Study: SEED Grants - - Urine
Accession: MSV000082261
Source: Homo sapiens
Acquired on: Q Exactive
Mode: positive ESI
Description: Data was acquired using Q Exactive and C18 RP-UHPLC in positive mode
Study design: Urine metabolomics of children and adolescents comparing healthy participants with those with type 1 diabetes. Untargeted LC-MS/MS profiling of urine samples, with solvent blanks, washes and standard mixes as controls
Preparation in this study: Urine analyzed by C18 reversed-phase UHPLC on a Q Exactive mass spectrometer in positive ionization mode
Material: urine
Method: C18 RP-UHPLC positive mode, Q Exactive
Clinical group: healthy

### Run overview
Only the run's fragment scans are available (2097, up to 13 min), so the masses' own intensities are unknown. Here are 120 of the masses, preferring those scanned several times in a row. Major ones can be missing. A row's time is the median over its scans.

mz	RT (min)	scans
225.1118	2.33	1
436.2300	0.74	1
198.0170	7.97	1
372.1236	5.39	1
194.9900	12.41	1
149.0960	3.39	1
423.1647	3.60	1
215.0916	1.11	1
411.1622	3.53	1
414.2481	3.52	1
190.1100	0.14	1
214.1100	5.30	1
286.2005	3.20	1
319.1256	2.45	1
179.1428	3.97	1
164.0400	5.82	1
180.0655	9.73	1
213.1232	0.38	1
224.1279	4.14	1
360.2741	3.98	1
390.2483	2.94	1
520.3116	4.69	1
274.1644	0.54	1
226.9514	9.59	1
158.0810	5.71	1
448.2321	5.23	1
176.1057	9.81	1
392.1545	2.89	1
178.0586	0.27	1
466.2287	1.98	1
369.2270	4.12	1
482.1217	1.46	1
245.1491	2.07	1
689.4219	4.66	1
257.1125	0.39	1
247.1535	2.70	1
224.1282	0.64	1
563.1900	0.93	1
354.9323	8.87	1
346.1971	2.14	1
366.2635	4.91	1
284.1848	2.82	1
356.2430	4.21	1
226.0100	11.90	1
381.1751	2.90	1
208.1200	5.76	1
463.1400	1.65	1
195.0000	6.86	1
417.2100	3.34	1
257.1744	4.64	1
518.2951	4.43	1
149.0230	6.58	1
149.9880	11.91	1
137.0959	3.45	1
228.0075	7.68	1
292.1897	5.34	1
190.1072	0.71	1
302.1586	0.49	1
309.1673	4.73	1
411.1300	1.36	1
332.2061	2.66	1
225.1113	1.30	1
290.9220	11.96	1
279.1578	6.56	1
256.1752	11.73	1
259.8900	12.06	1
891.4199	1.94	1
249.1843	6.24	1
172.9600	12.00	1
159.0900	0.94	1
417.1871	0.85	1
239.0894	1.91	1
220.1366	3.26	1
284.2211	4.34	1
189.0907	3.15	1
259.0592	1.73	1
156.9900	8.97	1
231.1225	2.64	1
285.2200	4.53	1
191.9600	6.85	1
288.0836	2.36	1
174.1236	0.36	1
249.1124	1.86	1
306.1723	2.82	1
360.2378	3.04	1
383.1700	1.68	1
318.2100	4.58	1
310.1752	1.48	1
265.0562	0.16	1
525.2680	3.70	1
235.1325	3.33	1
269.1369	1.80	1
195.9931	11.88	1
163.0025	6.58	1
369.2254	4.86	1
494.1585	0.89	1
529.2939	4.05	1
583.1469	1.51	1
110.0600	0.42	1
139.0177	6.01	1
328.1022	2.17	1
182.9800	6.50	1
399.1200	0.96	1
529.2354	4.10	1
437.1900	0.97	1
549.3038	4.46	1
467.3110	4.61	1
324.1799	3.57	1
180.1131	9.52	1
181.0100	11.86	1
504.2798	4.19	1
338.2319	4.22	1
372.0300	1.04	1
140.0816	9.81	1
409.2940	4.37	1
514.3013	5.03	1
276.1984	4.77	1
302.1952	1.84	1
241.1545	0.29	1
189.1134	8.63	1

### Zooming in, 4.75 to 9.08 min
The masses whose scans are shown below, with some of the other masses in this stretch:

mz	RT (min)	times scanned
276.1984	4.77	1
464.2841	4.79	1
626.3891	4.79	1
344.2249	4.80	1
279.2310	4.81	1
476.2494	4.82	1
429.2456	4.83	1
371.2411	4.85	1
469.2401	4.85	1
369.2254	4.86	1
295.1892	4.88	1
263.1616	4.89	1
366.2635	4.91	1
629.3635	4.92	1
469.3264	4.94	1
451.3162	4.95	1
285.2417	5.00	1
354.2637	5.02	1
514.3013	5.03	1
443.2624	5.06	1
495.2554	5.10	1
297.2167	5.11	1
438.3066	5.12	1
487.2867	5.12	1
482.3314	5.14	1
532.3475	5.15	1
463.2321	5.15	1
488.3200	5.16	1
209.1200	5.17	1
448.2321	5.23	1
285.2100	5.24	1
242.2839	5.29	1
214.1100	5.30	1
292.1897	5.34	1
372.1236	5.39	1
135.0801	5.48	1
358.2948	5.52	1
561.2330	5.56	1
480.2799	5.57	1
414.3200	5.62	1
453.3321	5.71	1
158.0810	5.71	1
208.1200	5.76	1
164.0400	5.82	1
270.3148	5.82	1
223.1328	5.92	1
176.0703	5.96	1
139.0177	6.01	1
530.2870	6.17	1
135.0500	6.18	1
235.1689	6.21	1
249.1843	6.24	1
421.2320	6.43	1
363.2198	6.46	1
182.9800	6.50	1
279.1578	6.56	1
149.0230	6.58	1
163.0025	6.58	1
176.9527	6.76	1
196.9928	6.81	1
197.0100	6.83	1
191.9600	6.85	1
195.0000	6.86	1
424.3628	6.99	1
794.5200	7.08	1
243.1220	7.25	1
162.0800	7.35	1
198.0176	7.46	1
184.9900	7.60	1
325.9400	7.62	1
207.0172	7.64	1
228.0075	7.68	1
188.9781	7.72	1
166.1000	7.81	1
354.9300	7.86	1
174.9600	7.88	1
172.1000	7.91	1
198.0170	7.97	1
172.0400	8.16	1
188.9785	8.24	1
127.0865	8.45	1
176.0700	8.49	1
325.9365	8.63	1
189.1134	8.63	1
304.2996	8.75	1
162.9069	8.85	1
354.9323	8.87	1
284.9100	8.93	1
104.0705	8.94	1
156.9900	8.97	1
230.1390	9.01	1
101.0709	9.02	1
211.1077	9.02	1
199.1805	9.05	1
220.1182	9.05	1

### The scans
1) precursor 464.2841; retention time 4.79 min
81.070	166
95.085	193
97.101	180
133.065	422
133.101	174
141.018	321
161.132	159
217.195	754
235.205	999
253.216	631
Likely formula C22H38O9 ([M+NH4]+, ion C22H42NO9+). Confidence 0.93.
Peak formulas, by exact mass: 81.070 C6H9+ | 95.085 C7H11+ | 97.101 C7H13+ | 133.065 C9H9O+ | 133.101 C10H13+ | 141.018 C6H5O4+ | 161.132 C12H17+ | 217.195 C16H25+ | 235.205 C16H27O+ | 253.216 C16H29O2+

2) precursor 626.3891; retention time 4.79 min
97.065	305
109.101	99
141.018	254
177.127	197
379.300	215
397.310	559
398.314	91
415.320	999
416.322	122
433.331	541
Likely formula C33H52O10 ([M+NH4]+, ion C33H56NO10+). Confidence 0.92.
Peak formulas, by exact mass: 97.065 C6H9O+ | 109.101 C8H13+ | 141.018 C6H5O4+ | 177.127 C12H17O+ | 397.310 C27H41O2+ | 415.320 C27H43O3+ | 433.331 C27H45O4+

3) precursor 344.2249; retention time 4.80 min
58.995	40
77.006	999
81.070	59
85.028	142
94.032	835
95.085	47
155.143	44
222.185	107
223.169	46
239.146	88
Ion formula C18H34NO3S+; adduct and structure open. Confidence 0.93.
Peak formulas, by exact mass: 77.006 C2H5OS+ | 81.070 C6H9+ | 85.028 C4H5O2+ | 94.032 C2H8NOS+ | 95.085 C7H11+ | 155.143 C10H19O+ | 222.185 C14H24NO+ | 223.169 C14H23O2+ | 239.146 C14H23OS+

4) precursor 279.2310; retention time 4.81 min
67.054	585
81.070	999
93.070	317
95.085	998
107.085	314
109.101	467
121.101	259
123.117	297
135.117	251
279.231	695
Ion formula C18H31O2+; adduct and structure open. Confidence 1.00.
Peak formulas, by exact mass: 67.054 C5H7+ | 81.070 C6H9+ | 93.070 C7H9+ | 95.085 C7H11+ | 107.085 C8H11+ | 109.101 C8H13+ | 121.101 C9H13+ | 123.117 C9H15+ | 135.117 C10H15+ | 279.231 C18H31O2+ precursor

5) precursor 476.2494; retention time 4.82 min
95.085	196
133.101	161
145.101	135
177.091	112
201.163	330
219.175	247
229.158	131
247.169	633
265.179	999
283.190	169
Likely formula C22H34O10 ([M+NH4]+, ion C22H38NO10+). Confidence 0.98.
Peak formulas, by exact mass: 95.085 C7H11+ | 133.101 C10H13+ | 145.101 C11H13+ | 177.091 C11H13O2+ | 201.163 C15H21+ | 219.175 C15H23O+ | 229.158 C16H21O+ | 247.169 C16H23O2+ | 265.179 C16H25O3+ | 283.190 C16H27O4+

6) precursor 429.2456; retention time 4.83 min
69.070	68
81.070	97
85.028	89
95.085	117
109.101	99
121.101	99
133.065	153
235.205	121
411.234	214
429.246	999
Comes out with scan 1, and together they fit one molecule, C22H38O9, as [M+NH4]+ there and [M+H-H2O]+ here. Without that clue: Precursor loses H2O to 411.234. Small ions: 121.101 C9H13+, 109.101 C8H13+, 95.085 C7H11+, 85.028 C4H5O2+, 81.070 C6H9+, 69.070 C5H9+. Tentative formulas, best first: C26H37O3S+ 0.33; C17H37N2O10+ 0.09.

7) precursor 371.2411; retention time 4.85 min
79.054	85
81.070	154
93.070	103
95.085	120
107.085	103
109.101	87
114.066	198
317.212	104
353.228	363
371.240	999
Small ions: 114.066 C4H8N3O+, 109.101 C8H13+, 107.085 C8H11+, 95.085 C7H11+, 93.070 C7H9+, 81.070 C6H9+, 79.054 C6H7+.

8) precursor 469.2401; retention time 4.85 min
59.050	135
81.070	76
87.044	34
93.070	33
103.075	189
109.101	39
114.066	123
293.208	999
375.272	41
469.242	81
Appears at about the same time as scan 1, and the two masses fit one molecule, C22H38O9, as [M+NH4]+ there and [M+Na]+ here. That would make the ion C22H38NaO9+.
Peak formulas, by exact mass: 59.050 C3H7O+ | 81.070 C6H9+ | 103.075 C5H11O2+ | 293.208 C16H30NaO3+ | 469.242 C22H38NaO9+ precursor

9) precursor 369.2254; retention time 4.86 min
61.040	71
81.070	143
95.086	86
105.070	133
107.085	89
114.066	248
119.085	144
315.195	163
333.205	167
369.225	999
Precursor loses 2 H2O to 333.205, 3 H2O to 315.195. Small ions: 119.085 C9H11+, 107.085 C8H11+, 105.070 C8H9+, 95.086 C7H11+, 81.070 C6H9+.

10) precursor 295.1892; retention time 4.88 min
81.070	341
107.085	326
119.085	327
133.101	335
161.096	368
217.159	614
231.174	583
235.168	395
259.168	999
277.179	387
Ion formula C17H27O4+; adduct and structure open. Confidence 0.96.
Peak formulas, by exact mass: 81.070 C6H9+ | 107.085 C8H11+ | 119.085 C9H11+ | 133.101 C10H13+ | 161.096 C11H13O+ | 217.159 C15H21O+ (C2H6O3 lost) | 231.174 C16H23O+ (CH2O2 + H2O lost) | 235.168 C15H23O2+ (C2H4O2 lost) | 259.168 C17H23O2+ (2 H2O lost) | 277.179 C17H25O3+ (H2O lost)

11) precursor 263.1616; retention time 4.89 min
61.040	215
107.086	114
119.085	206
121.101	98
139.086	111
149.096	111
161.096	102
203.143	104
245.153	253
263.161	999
Small ions: 121.101 C9H13+, 107.086 C8H11+.

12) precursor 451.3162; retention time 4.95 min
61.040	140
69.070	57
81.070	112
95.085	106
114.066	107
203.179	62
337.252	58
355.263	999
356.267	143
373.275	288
Best ion formula, uncertain: C25H43N2O5+. This ion alone may not settle the call. Confidence 0.83.
Peak formulas, by exact mass: 69.070 C5H9+ | 81.070 C6H9+ | 95.085 C7H11+ | 203.179 C15H23+ | 337.252 C24H33O+ | 355.263 C24H35O2+ | 373.275 C24H37O3+ (CH6N2O2 lost)

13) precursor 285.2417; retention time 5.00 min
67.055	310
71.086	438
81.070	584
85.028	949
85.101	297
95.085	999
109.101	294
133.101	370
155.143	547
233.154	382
Small ions: 155.143 C10H19O+, 109.101 C8H13+, 95.085 C7H11+, 85.101 C6H13+, 85.028 C4H5O2+, 81.070 C6H9+, 71.086 C5H11+, 67.055 C5H7+.

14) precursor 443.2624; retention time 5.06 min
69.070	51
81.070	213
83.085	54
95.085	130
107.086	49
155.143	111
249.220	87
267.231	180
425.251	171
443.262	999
Precursor loses H2O to 425.251, C6H8O6 to 267.231. Small ions: 107.086 C8H11+, 95.085 C7H11+, 83.085 C6H11+, 81.070 C6H9+, 69.070 C5H9+. Tentative formulas, best first: C22H36N4NaO4+ 0.13.

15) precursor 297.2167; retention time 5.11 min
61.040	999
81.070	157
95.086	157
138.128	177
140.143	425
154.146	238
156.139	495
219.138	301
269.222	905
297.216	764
Precursor loses CO to 269.222. Tentative formulas, best first: C16H29N2O3+ 0.71. If right, neutral C16H28N2O3, [M+H]+. Assuming C16H29N2O3+: fragments: 269.222 C15H29N2O2+, 219.138 C14H19O2+, 156.139 C9H18NO+, 140.143 C9H18N+, 138.128 C9H16N+, 95.086 C7H11+, 81.070 C6H9+.

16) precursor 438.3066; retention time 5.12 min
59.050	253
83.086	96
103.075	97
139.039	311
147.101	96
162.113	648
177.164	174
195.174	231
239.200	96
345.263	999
Best ion formula, uncertain: C21H44NO8+. The call may need more than this one scan. Confidence 0.52.
Peak formulas, by exact mass: 59.050 C3H7O+ | 83.086 C6H11+ | 103.075 C5H11O2+ | 139.039 C7H7O3+ | 147.101 C7H15O3+ | 162.113 C7H16NO3+ | 177.164 C13H21+ | 195.174 C13H23O+ | 239.200 C15H27O2+ | 345.263 C19H37O5+ (C2H7NO3 lost)

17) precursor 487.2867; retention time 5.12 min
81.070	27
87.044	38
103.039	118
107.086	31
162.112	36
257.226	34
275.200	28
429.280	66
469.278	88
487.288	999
Small ions: 107.086 C8H11+, 103.039 C4H7O3+, 87.044 C4H7O2+, 81.070 C6H9+.

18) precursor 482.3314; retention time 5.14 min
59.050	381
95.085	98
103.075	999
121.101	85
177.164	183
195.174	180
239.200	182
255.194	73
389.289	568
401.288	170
Tentative formulas, best first: C23H48NO9+ 0.69; C27H48NO4S+ 0.13. If right, neutral C23H44O9, [M+NH4]+. Assuming C23H48NO9+: fragments: 401.288 C22H41O6+, 389.289 C21H41O6+, 255.194 C15H27O3+, 239.200 C15H27O2+, 195.174 C13H23O+, 177.164 C13H21+, 121.101 C9H13+, 103.075 C5H11O2+, 95.085 C7H11+, 59.050 C3H7O+.

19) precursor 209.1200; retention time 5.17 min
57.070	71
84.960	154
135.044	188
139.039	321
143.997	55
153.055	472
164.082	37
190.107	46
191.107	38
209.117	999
Small ions: 57.070 C4H9+.

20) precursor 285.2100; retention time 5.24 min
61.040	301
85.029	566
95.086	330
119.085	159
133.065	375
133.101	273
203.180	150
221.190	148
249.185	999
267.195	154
Small ions: 95.086 C7H11+, 85.029 C4H5O2+.

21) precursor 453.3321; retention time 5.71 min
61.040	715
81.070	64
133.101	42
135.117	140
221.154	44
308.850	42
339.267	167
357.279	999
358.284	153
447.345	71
Best ion formula, uncertain: C25H45N2O5+. Confidence 0.61.
Ranked candidates for C25H41NO5 [M+NH4]+: CC(CCC(=O)O)C1CCC2C3C(O)CC4CC(OC(N)=O)CCC4(C)C3CCC12C (in silico), p=0.16 | something else, p=0.84
Peak formulas, by exact mass: 81.070 C6H9+ | 133.101 C10H13+ | 135.117 C10H15+ | 221.154 C14H21O2+ | 339.267 C24H35O+ | 357.279 C24H37O2+

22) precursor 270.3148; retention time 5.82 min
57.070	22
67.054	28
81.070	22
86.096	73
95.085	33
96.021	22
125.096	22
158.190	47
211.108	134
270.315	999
Best ion formula, uncertain: C18H40N+.

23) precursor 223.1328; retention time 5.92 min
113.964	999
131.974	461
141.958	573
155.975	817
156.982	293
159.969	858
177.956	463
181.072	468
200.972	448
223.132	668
Best ion formula, uncertain: C13H19O3+. The call may need more than this one scan. Some main peaks are unassigned, so the spectrum may be mixed.

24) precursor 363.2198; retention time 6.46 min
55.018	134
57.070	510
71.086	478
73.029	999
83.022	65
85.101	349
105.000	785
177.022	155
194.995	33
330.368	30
Best ion formula, uncertain: C18H35O5S+. Confidence 0.80.
Ranked candidates for C18H34O5S [M+H]+: CCCCCCCCCCCCOC(=O)CCS(=O)CCC(=O)O (in silico), p=0.17 | something else, p=0.83
Peak formulas, by exact mass: 55.018 C3H3O+ | 57.070 C4H9+ | 71.086 C5H11+ | 73.029 C3H5O2+ | 85.101 C6H13+ | 105.000 C3H5O2S+ | 177.022 C6H9O4S+

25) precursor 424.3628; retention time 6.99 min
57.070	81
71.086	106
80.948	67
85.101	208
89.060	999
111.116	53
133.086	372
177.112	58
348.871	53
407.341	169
Likely Laureth-5, CCCCCCCCCCCCOCCOCCOCCOCCOCCO or a close isomer (C22H46O6, [M+NH4]+). Confidence 0.73. Class: Organooxygen compounds.
Peak formulas, by exact mass: 57.070 C4H9+ | 71.086 C5H11+ | 85.101 C6H13+ | 111.116 C8H15+

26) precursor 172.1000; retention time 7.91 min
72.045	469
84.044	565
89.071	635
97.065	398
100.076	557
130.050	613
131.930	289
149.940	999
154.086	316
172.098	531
Unknown.

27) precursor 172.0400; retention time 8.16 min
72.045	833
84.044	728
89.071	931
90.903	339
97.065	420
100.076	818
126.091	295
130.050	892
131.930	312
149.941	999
Unknown.

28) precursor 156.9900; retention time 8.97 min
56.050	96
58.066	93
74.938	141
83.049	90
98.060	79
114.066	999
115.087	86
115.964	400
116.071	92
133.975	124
Reads as inorganic or metal-containing ion. This scan alone may not settle the call. Confidence 0.67.

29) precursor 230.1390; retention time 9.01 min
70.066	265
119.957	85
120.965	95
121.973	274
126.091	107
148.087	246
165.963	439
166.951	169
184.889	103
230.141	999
Small ions: 126.091 C7H12NO+, 70.066 C4H8N+. Commonly read as 70.066 (proline immonium), though other structures fit.

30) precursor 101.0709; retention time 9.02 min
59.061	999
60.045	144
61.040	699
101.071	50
Best ion formula, uncertain: C4H9N2O+. Confidence 0.80.
Peak formulas, by exact mass: 59.061 C2H7N2+ (C2H2O lost) | 60.045 C2H6NO+ (C2H3N lost) | 101.071 C4H9N2O+ precursor

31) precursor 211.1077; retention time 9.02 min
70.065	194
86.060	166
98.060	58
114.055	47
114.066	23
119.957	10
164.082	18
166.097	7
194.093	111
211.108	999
[M+H]+ of C10H14N2O3; a weak lead is Cyclic-Pro-hyp, O=C1C2CC(O)CN2C(=O)C2CCCN12 or something close to it. Confidence 0.60. Class: Carboxylic acids and derivatives.
Peak formulas, by exact mass: 70.065 C4H8N+ | 86.060 C4H8NO+ | 98.060 C5H8NO+ | 114.055 C5H8NO2+ (C5H7NO lost) | 211.108 C10H15N2O3+ precursor

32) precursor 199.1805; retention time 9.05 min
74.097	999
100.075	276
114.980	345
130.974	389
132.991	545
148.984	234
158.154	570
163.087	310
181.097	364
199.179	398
Best ion formula, uncertain: C11H23N2O+. Some main peaks are unassigned, so the spectrum may be mixed.

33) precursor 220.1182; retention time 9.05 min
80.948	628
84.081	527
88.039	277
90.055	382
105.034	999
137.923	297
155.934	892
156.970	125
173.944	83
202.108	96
Tentatively pantothenic acid, CC(C)(CO)C(O)C(=O)NCCC(=O)O (C9H17NO5, [M+H]+). Confidence 0.63. Class: Carboxylic acids and derivatives.
Ranked candidates for C9H17NO5 [M+H]+: pantothenic acid, CC(C)(CO)C(O)C(=O)NCCC(=O)O, p=0.63 | something else, p=0.37
Peak formulas, by exact mass: 84.081 C5H10N+ | 88.039 C3H6NO2+ | 90.055 C3H8NO2+ | 105.034 C7H5O+ | 202.108 C9H16NO4+ (H2O lost)

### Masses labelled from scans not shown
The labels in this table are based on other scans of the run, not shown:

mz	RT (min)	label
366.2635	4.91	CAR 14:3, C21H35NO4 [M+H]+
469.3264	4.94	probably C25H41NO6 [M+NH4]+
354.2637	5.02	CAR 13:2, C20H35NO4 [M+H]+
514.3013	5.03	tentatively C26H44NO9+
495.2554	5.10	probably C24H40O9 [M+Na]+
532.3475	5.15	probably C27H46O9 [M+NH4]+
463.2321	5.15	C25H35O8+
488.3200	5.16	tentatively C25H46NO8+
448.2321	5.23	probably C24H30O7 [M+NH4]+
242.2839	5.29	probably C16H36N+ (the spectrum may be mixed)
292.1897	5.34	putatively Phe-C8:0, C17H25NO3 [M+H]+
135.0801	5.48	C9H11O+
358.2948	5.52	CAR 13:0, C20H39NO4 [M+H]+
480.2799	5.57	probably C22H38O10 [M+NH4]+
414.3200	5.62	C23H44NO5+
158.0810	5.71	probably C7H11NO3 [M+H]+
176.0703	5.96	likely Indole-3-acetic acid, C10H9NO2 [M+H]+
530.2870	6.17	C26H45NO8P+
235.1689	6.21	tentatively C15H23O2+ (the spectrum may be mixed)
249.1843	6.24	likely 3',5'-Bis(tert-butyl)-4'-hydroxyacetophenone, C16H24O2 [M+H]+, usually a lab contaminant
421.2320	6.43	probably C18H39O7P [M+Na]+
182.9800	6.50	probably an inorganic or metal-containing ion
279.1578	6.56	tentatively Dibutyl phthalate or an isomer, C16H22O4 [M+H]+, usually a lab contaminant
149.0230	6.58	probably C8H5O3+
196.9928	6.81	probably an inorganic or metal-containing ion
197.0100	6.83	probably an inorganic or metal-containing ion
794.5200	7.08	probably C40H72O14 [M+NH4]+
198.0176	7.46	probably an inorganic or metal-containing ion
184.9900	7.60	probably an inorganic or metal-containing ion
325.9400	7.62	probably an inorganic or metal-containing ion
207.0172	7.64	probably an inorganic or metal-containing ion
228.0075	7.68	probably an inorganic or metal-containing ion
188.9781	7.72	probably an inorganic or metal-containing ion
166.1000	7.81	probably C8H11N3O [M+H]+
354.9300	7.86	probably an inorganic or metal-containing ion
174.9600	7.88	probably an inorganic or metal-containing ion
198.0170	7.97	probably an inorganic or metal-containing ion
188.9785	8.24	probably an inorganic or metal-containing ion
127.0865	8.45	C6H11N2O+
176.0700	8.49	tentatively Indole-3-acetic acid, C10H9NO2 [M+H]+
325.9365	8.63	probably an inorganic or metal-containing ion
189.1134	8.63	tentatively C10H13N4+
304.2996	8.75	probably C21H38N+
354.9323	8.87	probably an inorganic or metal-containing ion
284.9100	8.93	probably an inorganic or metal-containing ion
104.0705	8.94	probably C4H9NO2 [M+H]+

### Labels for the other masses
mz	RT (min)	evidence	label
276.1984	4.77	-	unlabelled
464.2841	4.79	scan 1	probably C22H38O9 [M+NH4]+
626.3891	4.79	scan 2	probably C33H52O10 [M+NH4]+
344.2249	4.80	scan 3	C18H34NO3S+
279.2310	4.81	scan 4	C18H31O2+
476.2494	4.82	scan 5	probably C22H34O10 [M+NH4]+
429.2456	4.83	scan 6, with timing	probably [M+H-H2O]+ of the molecule that gives 464.2841 (C22H38O9)
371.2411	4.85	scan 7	unlabelled
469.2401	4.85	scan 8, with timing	probably [M+Na]+ of the molecule that gives 464.2841 (C22H38O9)
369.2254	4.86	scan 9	unlabelled
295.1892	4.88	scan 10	C17H27O4+
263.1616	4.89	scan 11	unlabelled
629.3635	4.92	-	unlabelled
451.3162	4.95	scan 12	tentatively C25H43N2O5+
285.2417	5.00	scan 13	unlabelled
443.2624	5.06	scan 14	unlabelled
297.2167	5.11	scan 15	unlabelled
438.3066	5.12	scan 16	tentatively C21H44NO8+
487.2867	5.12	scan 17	unlabelled
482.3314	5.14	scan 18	unlabelled
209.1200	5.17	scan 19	unlabelled
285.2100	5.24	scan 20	unlabelled
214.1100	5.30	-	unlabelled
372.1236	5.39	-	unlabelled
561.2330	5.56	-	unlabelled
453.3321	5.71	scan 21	tentatively C25H45N2O5+
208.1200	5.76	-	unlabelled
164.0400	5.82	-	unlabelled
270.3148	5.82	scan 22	tentatively C18H40N+
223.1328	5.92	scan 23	tentatively C13H19O3+ (the spectrum may be mixed)
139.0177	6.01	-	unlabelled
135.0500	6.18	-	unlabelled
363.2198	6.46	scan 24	tentatively C18H35O5S+
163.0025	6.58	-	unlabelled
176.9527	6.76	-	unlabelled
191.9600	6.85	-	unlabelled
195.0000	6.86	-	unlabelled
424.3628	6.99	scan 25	likely Laureth-5 or an isomer, C22H46O6 [M+NH4]+, usually a lab contaminant
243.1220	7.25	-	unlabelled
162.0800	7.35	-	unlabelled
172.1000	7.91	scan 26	unlabelled
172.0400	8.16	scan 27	unlabelled
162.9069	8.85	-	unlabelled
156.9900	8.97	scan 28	probably an inorganic or metal-containing ion
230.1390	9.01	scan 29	unlabelled
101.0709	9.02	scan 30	tentatively C4H9N2O+
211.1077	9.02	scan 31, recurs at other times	tentatively Cyclic-Pro-hyp or an isomer, C10H14N2O3 [M+H]+ (perhaps background, or a peak's tail)
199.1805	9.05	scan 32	tentatively C11H23N2O+ (the spectrum may be mixed)
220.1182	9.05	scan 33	tentatively pantothenic acid, C9H17NO5 [M+H]+

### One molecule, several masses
- At 4.79 min, 3 masses probably come from one molecule, C22H38O9: 464.2841 [M+NH4]+, 469.2401 [M+Na]+ and 429.2456 [M+H-H2O]+.